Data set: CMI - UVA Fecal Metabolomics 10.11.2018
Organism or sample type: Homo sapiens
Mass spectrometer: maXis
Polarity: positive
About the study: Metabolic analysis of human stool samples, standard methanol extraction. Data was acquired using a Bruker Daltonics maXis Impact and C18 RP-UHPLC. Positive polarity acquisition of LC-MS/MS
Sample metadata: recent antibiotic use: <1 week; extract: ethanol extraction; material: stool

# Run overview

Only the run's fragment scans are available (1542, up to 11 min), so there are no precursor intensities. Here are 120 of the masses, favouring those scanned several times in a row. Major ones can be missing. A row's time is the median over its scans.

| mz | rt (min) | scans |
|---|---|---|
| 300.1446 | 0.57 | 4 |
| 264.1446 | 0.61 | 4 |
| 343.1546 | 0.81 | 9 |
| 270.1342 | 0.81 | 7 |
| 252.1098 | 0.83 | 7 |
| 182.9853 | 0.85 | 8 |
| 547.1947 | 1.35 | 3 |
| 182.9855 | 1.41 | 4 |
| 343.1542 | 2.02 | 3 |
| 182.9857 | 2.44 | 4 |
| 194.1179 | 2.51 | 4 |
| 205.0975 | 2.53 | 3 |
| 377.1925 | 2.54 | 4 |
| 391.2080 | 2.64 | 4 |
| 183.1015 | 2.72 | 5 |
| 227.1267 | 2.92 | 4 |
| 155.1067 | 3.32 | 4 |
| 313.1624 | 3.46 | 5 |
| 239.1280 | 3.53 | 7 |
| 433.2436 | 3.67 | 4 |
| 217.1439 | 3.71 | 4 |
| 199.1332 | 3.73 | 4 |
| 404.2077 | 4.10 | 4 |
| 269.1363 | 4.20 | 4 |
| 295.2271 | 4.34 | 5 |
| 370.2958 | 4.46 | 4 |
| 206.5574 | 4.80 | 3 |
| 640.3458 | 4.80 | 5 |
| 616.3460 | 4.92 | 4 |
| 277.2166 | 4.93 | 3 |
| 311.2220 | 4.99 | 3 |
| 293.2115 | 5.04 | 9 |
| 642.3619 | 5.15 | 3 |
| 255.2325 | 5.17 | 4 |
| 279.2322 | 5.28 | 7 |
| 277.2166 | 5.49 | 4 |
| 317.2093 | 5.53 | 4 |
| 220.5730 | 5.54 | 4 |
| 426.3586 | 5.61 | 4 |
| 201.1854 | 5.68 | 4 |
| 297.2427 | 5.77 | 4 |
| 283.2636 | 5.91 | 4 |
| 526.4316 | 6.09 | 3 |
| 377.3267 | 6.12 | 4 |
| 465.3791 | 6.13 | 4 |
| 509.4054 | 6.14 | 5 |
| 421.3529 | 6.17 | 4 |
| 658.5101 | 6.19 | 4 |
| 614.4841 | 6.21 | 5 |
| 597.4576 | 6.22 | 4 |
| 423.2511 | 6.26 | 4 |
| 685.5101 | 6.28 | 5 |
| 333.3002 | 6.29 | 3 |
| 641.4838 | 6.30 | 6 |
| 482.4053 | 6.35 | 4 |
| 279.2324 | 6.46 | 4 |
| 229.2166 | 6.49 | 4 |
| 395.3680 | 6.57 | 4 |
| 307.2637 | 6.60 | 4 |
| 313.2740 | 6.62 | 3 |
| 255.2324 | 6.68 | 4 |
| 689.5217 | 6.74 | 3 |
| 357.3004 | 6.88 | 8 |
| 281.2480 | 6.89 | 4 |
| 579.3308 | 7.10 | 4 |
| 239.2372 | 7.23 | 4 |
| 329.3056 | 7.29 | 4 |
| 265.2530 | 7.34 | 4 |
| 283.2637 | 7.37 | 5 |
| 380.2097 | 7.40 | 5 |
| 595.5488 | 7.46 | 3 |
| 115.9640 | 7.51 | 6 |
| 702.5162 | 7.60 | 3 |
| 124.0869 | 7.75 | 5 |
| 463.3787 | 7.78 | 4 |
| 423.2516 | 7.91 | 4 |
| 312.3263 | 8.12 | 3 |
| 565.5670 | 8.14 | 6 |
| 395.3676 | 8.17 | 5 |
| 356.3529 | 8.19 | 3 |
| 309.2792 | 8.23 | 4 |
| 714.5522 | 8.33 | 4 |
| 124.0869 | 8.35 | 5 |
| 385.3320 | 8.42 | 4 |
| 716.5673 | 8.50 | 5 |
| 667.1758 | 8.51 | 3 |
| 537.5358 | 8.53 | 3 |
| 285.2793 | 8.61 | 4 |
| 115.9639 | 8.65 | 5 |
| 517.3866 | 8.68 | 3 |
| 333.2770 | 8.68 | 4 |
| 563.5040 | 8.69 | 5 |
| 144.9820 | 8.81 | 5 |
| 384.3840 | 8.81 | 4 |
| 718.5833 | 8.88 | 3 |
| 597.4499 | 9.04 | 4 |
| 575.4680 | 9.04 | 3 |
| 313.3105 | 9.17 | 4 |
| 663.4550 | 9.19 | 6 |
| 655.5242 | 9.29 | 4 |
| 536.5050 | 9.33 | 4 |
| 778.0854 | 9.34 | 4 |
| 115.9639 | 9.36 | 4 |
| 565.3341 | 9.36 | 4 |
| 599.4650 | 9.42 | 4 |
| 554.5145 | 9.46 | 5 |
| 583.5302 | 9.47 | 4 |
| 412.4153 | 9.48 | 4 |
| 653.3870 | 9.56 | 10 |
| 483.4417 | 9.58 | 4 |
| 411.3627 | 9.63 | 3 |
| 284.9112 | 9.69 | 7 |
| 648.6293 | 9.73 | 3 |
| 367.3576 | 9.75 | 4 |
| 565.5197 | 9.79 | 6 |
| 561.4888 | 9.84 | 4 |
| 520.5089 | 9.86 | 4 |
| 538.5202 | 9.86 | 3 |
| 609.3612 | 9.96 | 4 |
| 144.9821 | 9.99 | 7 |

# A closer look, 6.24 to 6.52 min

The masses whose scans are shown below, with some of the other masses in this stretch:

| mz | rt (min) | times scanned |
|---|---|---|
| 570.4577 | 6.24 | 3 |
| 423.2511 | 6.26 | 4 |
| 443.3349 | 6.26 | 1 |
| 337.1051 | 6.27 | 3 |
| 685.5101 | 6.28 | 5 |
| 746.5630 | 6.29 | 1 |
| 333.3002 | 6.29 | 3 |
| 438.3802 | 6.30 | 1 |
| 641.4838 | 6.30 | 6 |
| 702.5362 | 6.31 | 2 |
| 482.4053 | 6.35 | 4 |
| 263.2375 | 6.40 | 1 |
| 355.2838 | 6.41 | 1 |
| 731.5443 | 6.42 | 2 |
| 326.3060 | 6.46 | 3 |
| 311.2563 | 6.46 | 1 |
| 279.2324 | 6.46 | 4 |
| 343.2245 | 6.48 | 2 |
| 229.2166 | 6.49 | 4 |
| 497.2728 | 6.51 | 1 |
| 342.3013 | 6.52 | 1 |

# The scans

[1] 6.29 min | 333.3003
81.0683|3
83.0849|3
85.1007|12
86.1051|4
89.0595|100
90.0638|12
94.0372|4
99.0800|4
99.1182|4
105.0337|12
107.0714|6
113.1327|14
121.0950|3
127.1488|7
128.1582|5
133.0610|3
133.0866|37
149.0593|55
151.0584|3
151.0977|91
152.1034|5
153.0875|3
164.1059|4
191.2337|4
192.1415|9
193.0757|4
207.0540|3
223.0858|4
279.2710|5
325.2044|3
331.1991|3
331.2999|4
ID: Tentatively 2-[2-(2-tridecoxyethoxy)ethoxy]ethanol, CCCCCCCCCCCCCOCCOCCOCCO or a related isomer (C19H40O4, [M+H]+).

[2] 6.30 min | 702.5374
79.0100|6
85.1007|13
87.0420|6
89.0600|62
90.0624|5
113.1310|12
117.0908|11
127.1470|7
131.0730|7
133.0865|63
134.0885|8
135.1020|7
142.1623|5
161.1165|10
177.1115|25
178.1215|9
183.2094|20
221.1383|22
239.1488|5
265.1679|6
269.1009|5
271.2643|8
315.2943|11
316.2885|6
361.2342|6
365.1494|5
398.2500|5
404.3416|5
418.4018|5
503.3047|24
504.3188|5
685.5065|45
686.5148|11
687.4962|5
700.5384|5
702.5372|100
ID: Tentatively CCCCCCCCCCCCCOCCOCCOCCOCCOCCOCCOCCOCCOCCOCCOCCO or a related isomer (C35H72O12, [M+NH4]+). Likely class: Organooxygen compounds.
Possible structures for C35H72O12 [M+NH4]+ (probability): CCCCCCCCCCCCCOCCOCCOCCOCCOCCOCCOCCOCCOCCOCCOCCO: 41% | CC(C)CCCCCCCCCCOCCOCCOCCOCCOCCOCCOCCOCCOCCOCCOCCO: 7% | other: 52%

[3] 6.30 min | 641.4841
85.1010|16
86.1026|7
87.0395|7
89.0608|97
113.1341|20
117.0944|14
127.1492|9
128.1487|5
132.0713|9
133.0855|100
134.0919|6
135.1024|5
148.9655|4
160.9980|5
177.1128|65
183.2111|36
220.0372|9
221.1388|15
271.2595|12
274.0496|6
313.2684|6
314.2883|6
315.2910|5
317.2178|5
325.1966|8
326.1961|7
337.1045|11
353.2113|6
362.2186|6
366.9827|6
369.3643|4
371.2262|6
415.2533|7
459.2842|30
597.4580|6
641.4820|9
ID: Ion formula probably C33H69O11+. This scan alone may not settle the call.
Possible structures for C33H68O11 [M+H]+ (probability): C13-Alcohol-10-ethoxylate, CCCCCCCCCCCCCOCCOCCOCCOCCOCCOCCOCCOCCOCCOCCO: 10% | other: 90%

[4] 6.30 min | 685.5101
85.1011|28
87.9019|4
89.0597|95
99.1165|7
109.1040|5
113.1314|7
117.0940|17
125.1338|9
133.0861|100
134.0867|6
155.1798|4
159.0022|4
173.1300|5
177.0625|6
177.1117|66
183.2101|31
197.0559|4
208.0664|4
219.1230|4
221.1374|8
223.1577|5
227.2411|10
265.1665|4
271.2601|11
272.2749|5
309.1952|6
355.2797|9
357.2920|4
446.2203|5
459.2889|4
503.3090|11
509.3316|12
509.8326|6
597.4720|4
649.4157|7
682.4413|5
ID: Appears at about the same time as scan 2, and the two masses fit one molecule, C35H72O12, as [M+NH4]+ there and [M+H]+ here. Tentatively CCCCCCCCCCCCCOCCOCCOCCOCCOCCOCCOCCOCCOCCOCCOCCO or a related isomer (C35H72O12, [M+H]+). Likely class: Organooxygen compounds.
Possible structures for C35H72O12 [M+H]+ (probability): CCCCCCCCCCCCCOCCOCCOCCOCCOCCOCCOCCOCCOCCOCCOCCO: 37% | CC(C)CCCCCCCCCCOCCOCCOCCOCCOCCOCCOCCOCCOCCOCCOCCO: 4% | other: 59%

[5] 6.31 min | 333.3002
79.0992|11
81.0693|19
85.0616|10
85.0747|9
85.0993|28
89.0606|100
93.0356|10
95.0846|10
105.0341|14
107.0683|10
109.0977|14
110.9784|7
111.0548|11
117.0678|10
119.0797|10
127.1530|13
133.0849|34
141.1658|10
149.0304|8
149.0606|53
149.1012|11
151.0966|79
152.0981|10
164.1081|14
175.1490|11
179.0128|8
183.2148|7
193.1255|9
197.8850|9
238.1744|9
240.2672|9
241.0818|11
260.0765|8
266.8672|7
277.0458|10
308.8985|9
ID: C19H41O4+; most likely C19H40O4 as [M+H]+. No structure assigned.

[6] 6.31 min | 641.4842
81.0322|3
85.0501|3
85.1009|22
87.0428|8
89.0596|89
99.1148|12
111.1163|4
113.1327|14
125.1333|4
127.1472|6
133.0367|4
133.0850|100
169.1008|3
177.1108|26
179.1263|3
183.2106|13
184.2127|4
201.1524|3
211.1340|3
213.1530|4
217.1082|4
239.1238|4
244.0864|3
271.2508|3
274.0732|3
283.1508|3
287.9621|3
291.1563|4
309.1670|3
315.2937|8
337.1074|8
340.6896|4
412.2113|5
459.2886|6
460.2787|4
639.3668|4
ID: Ion formula probably C33H69O11+. This scan alone may not settle the call.
Possible structures for C33H68O11 [M+H]+ (probability): C13-Alcohol-10-ethoxylate, CCCCCCCCCCCCCOCCOCCOCCOCCOCCOCCOCCOCCOCCOCCO: 10% | other: 90%

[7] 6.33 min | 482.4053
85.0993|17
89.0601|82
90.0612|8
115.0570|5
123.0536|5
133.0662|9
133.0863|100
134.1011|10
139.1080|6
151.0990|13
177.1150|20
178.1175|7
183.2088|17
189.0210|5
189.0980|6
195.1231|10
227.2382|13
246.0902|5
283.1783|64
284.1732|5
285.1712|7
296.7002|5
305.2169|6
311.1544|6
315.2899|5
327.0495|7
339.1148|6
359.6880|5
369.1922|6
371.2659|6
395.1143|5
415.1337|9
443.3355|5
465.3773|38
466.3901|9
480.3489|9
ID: Mass differences fit NH3 to 465.3773. Composition C25H56NO7+; not identified further. Likely class: Organooxygen compounds. This scan alone may not settle the call.

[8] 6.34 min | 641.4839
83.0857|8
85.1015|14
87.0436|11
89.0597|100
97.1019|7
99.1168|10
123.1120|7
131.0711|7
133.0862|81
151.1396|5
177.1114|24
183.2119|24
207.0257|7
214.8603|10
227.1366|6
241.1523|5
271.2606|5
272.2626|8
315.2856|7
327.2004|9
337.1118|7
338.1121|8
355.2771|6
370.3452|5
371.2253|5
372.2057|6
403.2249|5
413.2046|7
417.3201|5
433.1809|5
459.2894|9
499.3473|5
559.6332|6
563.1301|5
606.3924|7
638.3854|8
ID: Ion formula probably C33H69O11+. Likely class: Organooxygen compounds.
Possible structures for C33H68O11 [M+H]+ (probability): C13-Alcohol-10-ethoxylate, CCCCCCCCCCCCCOCCOCCOCCOCCOCCOCCOCCOCCOCCOCCO: 15% | other: 85%

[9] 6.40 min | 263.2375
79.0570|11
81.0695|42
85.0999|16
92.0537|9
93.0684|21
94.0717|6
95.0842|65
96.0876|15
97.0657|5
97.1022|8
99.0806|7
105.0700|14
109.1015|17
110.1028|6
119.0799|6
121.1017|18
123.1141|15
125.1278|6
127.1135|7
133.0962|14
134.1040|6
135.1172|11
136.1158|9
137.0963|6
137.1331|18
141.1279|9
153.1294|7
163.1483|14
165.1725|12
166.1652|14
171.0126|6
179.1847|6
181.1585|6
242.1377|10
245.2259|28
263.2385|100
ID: Mass differences fit H2O to 245.2259. By mass alone: 163.1483 C12H19+, 135.1172 C10H15+, 109.1015 C8H13+, 105.0700 C8H9+, 81.0695 C6H9+.

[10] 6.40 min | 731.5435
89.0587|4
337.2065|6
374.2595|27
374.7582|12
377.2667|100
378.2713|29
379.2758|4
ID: [2M+Na]+ of MG 18:2, C21H38O4. Another ion of the same compound would help confirm this.

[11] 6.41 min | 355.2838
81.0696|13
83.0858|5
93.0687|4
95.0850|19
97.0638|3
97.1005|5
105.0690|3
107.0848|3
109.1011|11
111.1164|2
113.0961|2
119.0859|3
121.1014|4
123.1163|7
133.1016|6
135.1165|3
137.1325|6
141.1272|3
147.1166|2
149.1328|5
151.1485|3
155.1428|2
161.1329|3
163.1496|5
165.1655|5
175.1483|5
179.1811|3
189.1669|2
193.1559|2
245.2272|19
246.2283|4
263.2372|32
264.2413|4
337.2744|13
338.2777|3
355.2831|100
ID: Appears at about the same time as scan 10, and the two masses fit one molecule, C21H38O4, as [2M+Na]+ there and [M+H]+ here. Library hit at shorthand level: MG 18:2 | C21H38O4 | [M+H]+. (monoacylglycerol)

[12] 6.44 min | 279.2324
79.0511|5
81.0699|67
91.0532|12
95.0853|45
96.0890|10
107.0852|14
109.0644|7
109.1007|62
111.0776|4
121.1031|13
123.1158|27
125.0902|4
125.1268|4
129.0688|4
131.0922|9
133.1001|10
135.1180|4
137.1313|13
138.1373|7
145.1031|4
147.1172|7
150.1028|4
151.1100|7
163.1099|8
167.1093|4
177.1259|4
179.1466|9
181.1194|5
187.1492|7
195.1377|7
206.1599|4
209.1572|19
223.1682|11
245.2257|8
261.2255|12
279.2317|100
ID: C18H31O2+; most likely C18H30O2 as [M+H]+. No structure assigned. This scan alone may not settle the call.

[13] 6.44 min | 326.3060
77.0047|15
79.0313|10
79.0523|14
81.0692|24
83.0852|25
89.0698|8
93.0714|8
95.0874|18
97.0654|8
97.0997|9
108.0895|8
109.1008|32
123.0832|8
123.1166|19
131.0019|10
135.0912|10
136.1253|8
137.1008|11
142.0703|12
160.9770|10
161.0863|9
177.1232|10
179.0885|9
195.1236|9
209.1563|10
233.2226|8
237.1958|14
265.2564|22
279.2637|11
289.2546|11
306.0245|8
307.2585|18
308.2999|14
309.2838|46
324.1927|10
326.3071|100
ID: Composition C20H40NO2+; not identified further.

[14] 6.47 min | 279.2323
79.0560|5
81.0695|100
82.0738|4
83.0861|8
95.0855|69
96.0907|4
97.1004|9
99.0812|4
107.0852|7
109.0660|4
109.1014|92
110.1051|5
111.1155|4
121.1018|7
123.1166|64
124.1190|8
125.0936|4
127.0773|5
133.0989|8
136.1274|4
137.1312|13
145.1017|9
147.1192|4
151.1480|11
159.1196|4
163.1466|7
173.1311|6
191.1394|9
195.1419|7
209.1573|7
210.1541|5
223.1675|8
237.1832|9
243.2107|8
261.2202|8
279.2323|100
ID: Likely the lipid FA 18:3 (C18H30O2, [M+H]+).

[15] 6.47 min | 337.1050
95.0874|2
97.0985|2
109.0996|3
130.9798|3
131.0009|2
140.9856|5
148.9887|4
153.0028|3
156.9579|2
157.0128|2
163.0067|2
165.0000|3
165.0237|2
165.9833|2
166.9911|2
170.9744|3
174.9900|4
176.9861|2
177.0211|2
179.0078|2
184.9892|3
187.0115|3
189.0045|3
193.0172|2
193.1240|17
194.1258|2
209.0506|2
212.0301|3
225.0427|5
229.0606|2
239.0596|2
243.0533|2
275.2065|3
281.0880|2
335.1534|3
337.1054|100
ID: Ion formula probably C18H18NaO5+. This scan alone may not settle the call.

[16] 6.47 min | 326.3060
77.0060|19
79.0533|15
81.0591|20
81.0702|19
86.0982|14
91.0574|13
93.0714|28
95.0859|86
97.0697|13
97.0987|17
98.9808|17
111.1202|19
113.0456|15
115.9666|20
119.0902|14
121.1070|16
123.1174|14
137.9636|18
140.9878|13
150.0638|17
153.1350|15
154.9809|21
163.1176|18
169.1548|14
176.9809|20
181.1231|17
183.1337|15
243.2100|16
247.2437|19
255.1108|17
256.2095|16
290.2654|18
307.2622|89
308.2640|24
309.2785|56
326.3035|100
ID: Mass differences fit NH3 to 309.2785. Ion formula probably C20H40NO2+.

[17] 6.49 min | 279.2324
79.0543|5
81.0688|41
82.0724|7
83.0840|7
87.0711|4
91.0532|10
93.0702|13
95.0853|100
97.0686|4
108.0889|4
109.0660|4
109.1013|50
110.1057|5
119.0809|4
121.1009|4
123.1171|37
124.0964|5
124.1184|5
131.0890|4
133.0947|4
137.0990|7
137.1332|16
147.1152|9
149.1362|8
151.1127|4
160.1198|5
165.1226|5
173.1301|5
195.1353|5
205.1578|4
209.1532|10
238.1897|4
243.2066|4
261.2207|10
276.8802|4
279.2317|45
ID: Mass differences fit H2O to 261.2207. Likely the lipid FA 18:3 (C18H30O2, [M+H]+).

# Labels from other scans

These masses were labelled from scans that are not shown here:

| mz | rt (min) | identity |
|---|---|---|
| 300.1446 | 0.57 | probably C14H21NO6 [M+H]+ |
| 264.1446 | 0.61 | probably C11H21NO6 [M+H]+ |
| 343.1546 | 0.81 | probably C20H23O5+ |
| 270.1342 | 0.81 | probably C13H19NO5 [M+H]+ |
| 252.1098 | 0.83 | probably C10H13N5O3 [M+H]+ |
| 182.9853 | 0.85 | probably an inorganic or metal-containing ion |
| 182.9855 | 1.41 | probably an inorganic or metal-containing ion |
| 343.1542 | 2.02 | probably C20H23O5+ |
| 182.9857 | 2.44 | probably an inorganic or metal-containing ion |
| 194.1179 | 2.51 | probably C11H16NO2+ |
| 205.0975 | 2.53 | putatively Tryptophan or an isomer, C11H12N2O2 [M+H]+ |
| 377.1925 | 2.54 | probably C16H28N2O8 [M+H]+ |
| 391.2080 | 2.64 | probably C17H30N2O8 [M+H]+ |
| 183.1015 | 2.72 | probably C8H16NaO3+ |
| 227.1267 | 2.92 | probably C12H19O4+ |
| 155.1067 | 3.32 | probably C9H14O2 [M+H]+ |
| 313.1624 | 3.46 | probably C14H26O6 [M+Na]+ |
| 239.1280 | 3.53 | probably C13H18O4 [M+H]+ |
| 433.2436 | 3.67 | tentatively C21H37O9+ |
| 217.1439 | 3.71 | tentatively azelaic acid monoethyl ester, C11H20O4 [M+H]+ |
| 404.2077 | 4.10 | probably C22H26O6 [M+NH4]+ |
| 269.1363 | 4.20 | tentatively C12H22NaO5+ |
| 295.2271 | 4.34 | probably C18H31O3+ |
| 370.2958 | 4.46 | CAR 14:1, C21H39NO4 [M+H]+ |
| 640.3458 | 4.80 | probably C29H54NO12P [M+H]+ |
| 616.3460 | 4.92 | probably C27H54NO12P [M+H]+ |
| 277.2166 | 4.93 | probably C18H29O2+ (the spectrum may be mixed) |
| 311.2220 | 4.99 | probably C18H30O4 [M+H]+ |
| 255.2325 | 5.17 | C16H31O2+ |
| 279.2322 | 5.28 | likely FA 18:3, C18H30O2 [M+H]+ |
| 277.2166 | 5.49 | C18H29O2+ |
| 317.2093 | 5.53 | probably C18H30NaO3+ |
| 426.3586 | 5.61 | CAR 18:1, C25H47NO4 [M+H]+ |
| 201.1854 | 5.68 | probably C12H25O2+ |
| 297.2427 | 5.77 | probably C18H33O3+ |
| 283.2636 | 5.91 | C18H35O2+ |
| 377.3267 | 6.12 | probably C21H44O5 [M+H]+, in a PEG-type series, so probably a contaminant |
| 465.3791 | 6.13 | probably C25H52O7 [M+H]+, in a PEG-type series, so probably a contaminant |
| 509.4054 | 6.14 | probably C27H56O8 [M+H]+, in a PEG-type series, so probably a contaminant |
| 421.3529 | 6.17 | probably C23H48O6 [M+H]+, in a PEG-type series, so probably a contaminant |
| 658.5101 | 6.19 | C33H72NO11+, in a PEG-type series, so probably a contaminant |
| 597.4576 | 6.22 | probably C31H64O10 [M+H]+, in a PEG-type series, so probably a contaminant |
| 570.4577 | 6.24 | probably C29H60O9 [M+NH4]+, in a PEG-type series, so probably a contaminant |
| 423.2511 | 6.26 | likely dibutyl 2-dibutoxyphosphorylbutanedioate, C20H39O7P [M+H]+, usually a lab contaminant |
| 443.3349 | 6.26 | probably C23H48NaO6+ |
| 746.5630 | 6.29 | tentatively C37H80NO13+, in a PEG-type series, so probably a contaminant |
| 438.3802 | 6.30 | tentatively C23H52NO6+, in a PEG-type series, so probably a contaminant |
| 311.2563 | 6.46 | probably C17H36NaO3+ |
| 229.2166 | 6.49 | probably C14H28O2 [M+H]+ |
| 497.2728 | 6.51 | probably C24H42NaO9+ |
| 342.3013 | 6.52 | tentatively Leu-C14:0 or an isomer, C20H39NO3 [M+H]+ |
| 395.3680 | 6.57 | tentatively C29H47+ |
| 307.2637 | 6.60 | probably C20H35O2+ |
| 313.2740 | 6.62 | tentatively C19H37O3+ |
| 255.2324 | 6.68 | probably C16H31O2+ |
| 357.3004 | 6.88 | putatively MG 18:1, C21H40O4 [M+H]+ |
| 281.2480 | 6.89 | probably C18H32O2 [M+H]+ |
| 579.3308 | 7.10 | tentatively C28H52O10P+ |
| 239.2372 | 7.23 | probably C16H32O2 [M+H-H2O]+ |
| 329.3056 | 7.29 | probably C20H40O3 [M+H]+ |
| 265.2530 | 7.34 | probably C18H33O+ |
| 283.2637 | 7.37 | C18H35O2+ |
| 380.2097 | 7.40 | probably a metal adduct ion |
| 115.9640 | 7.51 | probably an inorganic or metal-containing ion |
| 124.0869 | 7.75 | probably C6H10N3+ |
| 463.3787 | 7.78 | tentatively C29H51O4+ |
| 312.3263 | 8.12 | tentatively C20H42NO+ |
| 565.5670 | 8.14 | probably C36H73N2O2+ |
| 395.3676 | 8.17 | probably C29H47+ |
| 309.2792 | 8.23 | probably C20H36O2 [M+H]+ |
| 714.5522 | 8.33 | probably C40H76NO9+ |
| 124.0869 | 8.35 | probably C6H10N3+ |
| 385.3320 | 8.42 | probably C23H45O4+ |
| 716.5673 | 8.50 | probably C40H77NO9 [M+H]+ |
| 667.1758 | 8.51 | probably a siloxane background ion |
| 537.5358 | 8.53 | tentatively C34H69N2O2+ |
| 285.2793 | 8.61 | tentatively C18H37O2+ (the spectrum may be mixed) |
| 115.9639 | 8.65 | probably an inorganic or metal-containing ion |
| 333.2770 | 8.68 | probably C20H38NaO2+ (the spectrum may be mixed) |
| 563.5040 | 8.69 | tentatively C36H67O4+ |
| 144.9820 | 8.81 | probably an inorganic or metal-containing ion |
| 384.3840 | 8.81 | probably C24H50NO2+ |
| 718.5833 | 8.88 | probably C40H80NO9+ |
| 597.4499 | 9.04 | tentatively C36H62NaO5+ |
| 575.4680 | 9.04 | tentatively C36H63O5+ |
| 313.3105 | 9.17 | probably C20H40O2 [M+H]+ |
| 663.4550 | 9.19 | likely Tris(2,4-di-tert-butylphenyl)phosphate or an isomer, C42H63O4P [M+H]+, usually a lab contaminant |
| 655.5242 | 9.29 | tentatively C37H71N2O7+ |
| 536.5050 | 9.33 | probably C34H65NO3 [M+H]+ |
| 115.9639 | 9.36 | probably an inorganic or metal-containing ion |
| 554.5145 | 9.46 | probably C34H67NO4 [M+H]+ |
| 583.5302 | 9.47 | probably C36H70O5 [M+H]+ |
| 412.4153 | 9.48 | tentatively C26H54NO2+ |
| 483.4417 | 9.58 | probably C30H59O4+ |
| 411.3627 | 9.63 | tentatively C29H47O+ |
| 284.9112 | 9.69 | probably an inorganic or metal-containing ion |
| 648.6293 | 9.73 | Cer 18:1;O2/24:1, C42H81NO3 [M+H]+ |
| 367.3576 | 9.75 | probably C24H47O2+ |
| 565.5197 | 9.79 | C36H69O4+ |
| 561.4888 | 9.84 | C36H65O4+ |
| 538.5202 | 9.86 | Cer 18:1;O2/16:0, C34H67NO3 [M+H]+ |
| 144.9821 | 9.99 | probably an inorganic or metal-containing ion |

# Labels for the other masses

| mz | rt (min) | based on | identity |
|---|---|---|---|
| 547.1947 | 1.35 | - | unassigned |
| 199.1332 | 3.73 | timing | probably [M+H-H2O]+ of the molecule that gives 217.1439 (tentatively azelaic acid monoethyl ester) |
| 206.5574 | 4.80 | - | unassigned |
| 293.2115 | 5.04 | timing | probably [M+H-H2O]+ of the molecule that gives 311.2220 (C18H30O4) |
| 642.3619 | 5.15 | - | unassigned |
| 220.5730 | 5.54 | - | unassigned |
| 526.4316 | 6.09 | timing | probably [M+NH4]+ of the molecule that gives 509.4054 (C27H56O8), in a PEG-type series, so probably a contaminant |
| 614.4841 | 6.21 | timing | probably [M+NH4]+ of the molecule that gives 597.4576 (C31H64O10), in a PEG-type series, so probably a contaminant |
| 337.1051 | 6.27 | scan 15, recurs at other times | tentatively C18H18NaO5+ (perhaps background, or a peak's tail) |
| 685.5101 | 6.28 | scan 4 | tentatively CCCCCCCCCCCCCOCCOCCOCCOCCOCCOCCOCCOCCOCCOCCOCCO or an isomer, C35H72O12 [M+H]+, usually a lab contaminant |
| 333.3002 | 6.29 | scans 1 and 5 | tentatively 2-[2-(2-tridecoxyethoxy)ethoxy]ethanol or an isomer, C19H40O4 [M+H]+, usually a lab contaminant |
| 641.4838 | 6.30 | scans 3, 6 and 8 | tentatively C33H69O11+, in a PEG-type series, so probably a contaminant |
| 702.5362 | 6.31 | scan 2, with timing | probably [M+NH4]+ of the molecule that gives 685.5101 (C35H72O12), usually a lab contaminant |
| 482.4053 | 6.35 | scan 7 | probably C25H56NO7+, in a PEG-type series, so probably a contaminant |
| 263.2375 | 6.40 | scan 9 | unassigned |
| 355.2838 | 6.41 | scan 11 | putatively MG 18:2, C21H38O4 [M+H]+ |
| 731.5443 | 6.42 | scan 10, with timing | probably [2M+Na]+ of the molecule that gives 355.2838 (putatively MG 18:2) |
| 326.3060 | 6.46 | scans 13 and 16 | probably C20H40NO2+ |
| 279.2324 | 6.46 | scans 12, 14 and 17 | likely FA 18:3, C18H30O2 [M+H]+ |
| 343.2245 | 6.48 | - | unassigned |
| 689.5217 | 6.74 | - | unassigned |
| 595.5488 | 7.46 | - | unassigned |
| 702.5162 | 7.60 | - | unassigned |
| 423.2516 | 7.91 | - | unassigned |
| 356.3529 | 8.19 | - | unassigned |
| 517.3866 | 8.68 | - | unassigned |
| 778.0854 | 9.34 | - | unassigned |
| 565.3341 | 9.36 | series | likely a PEG-type polymer or detergent, one of a series with steps of C2H4O |
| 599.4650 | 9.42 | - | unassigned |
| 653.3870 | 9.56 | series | likely a PEG-type polymer or detergent, one of a series with steps of C2H4O |
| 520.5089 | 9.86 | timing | probably [M+H-H2O]+ of the molecule that gives 538.5202 (Cer 18:1;O2/16:0) |
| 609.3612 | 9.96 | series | likely a PEG-type polymer or detergent, one of a series with steps of C2H4O |

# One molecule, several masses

- At 3.71 min, 2 masses probably come from one molecule, tentatively azelaic acid monoethyl ester (C11H20O4): 217.1439 [M+H]+ and 199.1332 [M+H-H2O]+.
- At 4.99 min, 2 masses probably come from one molecule, C18H30O4: 311.2220 [M+H]+ and 293.2115 [M+H-H2O]+.
- At 6.14 min, 2 masses probably come from one molecule, C27H56O8, in a PEG-type series, so probably a contaminant: 509.4054 [M+H]+ and 526.4316 [M+NH4]+.
- At 6.22 min, 2 masses probably come from one molecule, C31H64O10, in a PEG-type series, so probably a contaminant: 597.4576 [M+H]+ and 614.4841 [M+NH4]+.
- At 6.28 min, 2 masses probably come from one molecule, tentatively CCCCCCCCCCCCCOCCOCCOCCOCCOCCOCCOCCOCCOCCOCCOCCO or an isomer (C35H72O12), usually a lab contaminant: 685.5101 [M+H]+ and 702.5362 [M+NH4]+.
- At 6.41 min, 2 masses probably come from one molecule, putatively MG 18:2 (C21H38O4): 355.2838 [M+H]+ and 731.5443 [2M+Na]+.
- At 9.86 min, 2 masses probably come from one molecule, Cer 18:1;O2/16:0 (C34H67NO3): 538.5202 [M+H]+ and 520.5089 [M+H-H2O]+.